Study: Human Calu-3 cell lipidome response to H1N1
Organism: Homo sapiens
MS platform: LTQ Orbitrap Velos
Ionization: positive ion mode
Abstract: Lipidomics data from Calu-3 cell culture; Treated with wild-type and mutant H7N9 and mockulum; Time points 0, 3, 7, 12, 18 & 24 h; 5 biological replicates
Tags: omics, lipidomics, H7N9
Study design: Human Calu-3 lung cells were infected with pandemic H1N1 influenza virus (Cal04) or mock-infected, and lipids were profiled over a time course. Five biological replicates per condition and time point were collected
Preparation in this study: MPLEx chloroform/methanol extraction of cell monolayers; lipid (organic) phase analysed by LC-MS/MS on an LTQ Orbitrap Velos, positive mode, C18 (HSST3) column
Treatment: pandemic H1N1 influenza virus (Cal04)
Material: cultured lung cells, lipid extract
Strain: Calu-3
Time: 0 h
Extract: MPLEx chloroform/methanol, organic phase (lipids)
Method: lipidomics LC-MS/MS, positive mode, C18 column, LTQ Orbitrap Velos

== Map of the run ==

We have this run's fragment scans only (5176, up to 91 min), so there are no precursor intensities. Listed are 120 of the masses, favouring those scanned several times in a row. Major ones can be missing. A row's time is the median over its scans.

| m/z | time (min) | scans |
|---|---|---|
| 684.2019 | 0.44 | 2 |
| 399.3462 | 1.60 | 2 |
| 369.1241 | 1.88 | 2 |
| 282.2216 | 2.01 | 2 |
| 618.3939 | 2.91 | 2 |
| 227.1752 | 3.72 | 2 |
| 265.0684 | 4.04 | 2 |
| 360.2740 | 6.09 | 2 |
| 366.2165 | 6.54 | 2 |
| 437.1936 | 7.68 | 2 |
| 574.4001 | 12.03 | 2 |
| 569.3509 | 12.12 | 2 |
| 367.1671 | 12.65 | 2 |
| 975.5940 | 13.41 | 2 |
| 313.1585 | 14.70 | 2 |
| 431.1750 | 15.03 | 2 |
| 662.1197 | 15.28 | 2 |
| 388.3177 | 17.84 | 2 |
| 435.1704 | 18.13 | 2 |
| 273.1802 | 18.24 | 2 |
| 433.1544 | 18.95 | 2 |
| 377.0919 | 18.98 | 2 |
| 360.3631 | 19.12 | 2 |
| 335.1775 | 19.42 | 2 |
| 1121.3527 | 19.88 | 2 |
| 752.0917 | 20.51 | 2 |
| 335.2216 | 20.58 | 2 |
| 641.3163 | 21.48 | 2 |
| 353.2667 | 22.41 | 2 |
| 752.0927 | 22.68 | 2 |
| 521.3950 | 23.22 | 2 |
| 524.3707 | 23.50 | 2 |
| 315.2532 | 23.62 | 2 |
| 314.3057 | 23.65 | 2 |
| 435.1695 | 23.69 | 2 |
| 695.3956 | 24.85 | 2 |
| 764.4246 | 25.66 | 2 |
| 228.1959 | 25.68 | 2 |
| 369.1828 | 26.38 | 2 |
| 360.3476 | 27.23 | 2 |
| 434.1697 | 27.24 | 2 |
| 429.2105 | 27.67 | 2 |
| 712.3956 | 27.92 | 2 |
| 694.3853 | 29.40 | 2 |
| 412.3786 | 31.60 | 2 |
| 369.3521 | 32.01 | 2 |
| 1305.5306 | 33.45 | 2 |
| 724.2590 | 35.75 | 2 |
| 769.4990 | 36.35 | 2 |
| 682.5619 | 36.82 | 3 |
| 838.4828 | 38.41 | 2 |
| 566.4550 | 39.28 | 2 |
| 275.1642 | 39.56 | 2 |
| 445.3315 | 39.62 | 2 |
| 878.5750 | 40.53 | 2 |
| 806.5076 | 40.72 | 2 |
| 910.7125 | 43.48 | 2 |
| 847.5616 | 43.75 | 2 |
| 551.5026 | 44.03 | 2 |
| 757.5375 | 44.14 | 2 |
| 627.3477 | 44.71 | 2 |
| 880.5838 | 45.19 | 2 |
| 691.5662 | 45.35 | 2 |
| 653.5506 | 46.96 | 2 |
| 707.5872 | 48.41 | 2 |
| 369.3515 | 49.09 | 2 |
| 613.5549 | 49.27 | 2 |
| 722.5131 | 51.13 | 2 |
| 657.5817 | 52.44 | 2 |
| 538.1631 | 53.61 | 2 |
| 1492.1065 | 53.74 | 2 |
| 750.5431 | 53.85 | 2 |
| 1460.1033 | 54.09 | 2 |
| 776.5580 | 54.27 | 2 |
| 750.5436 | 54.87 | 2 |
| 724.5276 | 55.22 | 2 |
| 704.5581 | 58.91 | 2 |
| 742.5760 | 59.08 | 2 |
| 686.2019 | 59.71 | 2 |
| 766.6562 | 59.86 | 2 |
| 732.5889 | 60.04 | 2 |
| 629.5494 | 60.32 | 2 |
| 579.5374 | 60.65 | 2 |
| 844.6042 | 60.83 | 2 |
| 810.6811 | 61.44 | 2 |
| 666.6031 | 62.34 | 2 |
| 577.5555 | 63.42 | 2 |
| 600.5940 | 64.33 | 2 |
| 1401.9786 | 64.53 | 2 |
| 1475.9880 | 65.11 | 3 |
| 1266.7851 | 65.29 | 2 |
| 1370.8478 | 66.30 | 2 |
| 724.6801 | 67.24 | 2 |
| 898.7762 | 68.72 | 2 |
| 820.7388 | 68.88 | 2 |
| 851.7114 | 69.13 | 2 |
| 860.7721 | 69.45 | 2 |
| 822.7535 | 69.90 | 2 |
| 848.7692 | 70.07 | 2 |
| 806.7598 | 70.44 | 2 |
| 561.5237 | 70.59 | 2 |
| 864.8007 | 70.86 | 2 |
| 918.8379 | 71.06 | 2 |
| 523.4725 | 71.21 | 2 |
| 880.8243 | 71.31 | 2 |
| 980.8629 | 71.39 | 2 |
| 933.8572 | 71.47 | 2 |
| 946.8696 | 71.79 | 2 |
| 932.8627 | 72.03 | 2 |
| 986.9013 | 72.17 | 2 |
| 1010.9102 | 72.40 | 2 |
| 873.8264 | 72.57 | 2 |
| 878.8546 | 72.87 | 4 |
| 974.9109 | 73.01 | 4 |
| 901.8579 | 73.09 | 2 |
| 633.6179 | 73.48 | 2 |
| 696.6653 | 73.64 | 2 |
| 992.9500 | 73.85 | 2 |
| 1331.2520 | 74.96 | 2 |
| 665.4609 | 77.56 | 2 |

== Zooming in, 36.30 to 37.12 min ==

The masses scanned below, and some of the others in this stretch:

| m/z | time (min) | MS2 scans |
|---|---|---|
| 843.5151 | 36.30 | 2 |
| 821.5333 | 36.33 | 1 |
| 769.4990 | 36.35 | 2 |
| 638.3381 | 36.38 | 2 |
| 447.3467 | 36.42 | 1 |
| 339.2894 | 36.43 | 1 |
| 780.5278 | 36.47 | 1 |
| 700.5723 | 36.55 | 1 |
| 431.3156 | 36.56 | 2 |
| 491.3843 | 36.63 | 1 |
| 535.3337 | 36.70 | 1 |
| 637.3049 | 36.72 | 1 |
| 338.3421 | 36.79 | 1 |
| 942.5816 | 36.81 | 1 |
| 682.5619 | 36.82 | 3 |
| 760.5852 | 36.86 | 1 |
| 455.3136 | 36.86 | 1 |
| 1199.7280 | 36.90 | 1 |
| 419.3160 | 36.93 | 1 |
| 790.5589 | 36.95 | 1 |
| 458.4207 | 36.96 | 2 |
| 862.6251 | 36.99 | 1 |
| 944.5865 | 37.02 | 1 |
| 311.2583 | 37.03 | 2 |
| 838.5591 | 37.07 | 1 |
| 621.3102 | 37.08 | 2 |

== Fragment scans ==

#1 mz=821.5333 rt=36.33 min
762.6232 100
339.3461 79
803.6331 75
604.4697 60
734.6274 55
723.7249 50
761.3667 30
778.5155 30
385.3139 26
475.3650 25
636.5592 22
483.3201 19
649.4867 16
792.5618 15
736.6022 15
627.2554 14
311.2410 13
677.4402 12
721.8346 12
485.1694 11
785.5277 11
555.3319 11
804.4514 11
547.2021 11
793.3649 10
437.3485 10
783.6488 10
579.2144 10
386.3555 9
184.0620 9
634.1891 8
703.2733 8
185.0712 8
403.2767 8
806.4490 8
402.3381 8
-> Tentative composition C46H78O10P+. This scan alone may not settle the call. Much of the strong signal is not assigned to this ion.

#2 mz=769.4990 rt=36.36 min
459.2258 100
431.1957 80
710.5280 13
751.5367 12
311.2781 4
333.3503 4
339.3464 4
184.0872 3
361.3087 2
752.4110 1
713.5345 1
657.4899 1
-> Tentative composition C40H75NaO10P+. This scan alone may not settle the call.

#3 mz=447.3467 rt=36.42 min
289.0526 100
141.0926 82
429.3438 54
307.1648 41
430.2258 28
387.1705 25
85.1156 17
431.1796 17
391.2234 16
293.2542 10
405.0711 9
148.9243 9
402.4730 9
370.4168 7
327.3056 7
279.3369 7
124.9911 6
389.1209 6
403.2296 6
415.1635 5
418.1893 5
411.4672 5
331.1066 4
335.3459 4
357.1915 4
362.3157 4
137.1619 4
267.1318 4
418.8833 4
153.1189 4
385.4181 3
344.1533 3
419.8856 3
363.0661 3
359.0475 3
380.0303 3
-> Tentative composition C28H47O4+. Much of the strong signal is not assigned to this ion.

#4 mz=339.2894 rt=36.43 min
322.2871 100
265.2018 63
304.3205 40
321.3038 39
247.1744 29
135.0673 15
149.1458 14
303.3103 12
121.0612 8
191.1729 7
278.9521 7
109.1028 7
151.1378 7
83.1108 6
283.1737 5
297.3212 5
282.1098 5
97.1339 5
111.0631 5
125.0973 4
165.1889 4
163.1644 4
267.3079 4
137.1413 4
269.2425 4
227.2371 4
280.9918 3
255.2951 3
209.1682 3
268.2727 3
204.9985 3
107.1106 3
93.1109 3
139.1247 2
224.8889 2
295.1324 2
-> Tentative composition C21H39O3+.

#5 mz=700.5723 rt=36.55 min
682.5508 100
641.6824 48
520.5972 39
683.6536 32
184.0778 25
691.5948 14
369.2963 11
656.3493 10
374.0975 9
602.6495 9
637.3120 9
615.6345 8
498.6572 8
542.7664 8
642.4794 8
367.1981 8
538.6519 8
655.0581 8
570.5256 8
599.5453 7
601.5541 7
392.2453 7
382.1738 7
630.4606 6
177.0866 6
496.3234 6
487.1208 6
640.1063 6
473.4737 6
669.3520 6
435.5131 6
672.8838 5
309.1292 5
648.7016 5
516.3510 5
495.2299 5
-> Composition C40H78NO8+; not identified further. Much of the strong signal is not assigned to this ion.

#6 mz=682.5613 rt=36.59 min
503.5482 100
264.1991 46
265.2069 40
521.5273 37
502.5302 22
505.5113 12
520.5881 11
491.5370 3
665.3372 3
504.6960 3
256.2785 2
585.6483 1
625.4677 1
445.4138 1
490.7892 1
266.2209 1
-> Composition C40H76NO7+; not identified further. This scan alone may not settle the call.

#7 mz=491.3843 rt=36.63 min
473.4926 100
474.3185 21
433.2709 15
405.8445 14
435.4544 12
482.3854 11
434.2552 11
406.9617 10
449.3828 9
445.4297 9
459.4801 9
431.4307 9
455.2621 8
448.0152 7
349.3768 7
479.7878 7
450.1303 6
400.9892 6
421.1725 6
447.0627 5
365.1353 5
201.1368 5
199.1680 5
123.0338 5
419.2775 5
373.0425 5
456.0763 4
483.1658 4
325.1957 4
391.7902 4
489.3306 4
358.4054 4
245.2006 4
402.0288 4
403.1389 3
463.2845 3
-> Tentative composition C29H51N2O4+. This scan alone may not settle the call.

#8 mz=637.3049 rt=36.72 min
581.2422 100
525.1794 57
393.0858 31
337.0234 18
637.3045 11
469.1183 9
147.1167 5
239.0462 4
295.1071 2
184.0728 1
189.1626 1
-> Neutral losses: C4H8 to 581.2422. Tentative formulas, best first: C33H51O8P2+ 0.23. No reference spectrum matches.

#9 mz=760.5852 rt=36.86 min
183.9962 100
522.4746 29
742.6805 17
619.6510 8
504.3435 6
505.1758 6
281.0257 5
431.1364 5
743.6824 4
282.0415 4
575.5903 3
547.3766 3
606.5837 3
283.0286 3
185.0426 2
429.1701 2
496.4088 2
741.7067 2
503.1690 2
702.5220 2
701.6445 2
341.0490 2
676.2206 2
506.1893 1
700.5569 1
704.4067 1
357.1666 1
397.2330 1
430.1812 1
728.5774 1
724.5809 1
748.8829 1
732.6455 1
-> Composition C42H83NO8P+; not identified further. This scan alone may not settle the call.

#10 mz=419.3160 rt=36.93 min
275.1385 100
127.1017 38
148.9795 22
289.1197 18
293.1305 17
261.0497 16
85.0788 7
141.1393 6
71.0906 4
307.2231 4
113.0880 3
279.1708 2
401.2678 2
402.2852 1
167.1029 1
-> Tentative composition C26H43O4+. This scan alone may not settle the call. Much of the strong signal is not assigned to this ion.

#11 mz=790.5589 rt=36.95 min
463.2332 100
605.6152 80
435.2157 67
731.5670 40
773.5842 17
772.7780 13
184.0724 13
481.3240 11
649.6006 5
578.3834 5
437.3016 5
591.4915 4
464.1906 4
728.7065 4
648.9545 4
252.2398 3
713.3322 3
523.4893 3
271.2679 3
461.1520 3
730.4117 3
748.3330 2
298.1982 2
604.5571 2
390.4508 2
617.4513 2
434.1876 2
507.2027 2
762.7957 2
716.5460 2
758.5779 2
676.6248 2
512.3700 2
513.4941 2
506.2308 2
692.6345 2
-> Tentative composition C42H81NO10P+. Confidence 0.58.
Peak formulas, by exact mass:
- m/z 578.3834 C29H57NO8P+
- m/z 463.2332 C21H38NO8P+•
- m/z 437.3016 C22H46O6P+
- m/z 435.2157 C20H36O8P+
- m/z 184.0724 C5H15NO4P+

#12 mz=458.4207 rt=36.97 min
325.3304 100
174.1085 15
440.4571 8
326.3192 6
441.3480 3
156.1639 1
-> Composition C27H56NO4+; not identified further. This scan alone may not settle the call.

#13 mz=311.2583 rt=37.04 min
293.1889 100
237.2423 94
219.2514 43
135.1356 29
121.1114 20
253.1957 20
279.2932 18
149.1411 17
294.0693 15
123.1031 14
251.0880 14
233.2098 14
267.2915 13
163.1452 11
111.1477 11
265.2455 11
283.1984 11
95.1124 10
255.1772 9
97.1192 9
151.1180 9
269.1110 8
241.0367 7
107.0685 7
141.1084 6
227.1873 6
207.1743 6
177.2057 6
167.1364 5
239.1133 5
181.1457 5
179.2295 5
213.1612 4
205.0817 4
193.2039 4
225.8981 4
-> Composition C19H35O3+; not identified further. This scan alone may not settle the call. Much of the strong signal is not assigned to this ion.

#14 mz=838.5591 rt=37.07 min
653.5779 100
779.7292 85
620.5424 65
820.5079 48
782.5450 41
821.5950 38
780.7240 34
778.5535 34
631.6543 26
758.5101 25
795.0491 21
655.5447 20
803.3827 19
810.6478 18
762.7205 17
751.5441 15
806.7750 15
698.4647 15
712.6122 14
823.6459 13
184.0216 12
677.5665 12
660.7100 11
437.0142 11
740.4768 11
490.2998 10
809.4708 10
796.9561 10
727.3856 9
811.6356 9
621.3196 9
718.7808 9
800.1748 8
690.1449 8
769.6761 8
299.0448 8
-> Tentative composition C46H81NO10P+.

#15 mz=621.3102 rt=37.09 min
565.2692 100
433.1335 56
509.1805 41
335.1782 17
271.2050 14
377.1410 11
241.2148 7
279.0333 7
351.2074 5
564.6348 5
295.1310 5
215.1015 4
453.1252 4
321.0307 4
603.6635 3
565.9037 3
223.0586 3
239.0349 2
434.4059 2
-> Composition C33H51O7P2+; not identified further. This scan alone may not settle the call.

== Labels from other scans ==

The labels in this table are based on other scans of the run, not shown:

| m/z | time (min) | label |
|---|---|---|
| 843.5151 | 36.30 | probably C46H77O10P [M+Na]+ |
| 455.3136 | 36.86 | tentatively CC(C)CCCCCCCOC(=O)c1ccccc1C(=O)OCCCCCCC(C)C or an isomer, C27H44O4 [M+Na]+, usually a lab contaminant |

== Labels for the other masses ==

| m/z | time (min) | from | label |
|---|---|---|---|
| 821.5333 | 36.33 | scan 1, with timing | probably [M+H]+ of the molecule that gives 843.5151 (C46H77O10P) |
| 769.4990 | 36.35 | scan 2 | tentatively C40H75NaO10P+ |
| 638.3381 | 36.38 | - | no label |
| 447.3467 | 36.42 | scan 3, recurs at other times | tentatively C28H47O4+ (the spectrum may be mixed) (perhaps background, or a peak's tail) |
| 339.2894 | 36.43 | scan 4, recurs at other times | tentatively C21H39O3+ (perhaps background, or a peak's tail) |
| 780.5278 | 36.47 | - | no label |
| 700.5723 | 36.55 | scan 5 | probably C40H78NO8+ (the spectrum may be mixed) |
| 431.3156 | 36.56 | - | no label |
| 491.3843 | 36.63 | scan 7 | tentatively C29H51N2O4+ |
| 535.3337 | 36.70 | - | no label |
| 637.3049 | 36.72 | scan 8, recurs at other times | no label (perhaps background, or a peak's tail) |
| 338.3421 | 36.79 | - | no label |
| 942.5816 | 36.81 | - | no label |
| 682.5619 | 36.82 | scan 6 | probably C40H76NO7+ |
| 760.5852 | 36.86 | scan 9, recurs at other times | probably C42H83NO8P+ (perhaps background, or a peak's tail) |
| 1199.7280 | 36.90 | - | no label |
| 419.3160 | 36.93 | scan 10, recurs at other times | tentatively C26H43O4+ (the spectrum may be mixed) (perhaps background, or a peak's tail) |
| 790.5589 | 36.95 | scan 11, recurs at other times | tentatively C42H81NO10P+ (perhaps background, or a peak's tail) |
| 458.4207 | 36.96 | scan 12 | probably C27H56NO4+ |
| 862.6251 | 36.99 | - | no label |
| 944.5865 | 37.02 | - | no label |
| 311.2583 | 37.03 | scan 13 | probably C19H35O3+ (the spectrum may be mixed) |
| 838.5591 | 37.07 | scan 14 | tentatively C46H81NO10P+ |
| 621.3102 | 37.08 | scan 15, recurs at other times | probably C33H51O7P2+ (perhaps background, or a peak's tail) |

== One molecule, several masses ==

- At 36.30 min, 2 masses probably come from one molecule, C46H77O10P: 843.5151 [M+Na]+ and 821.5333 [M+H]+.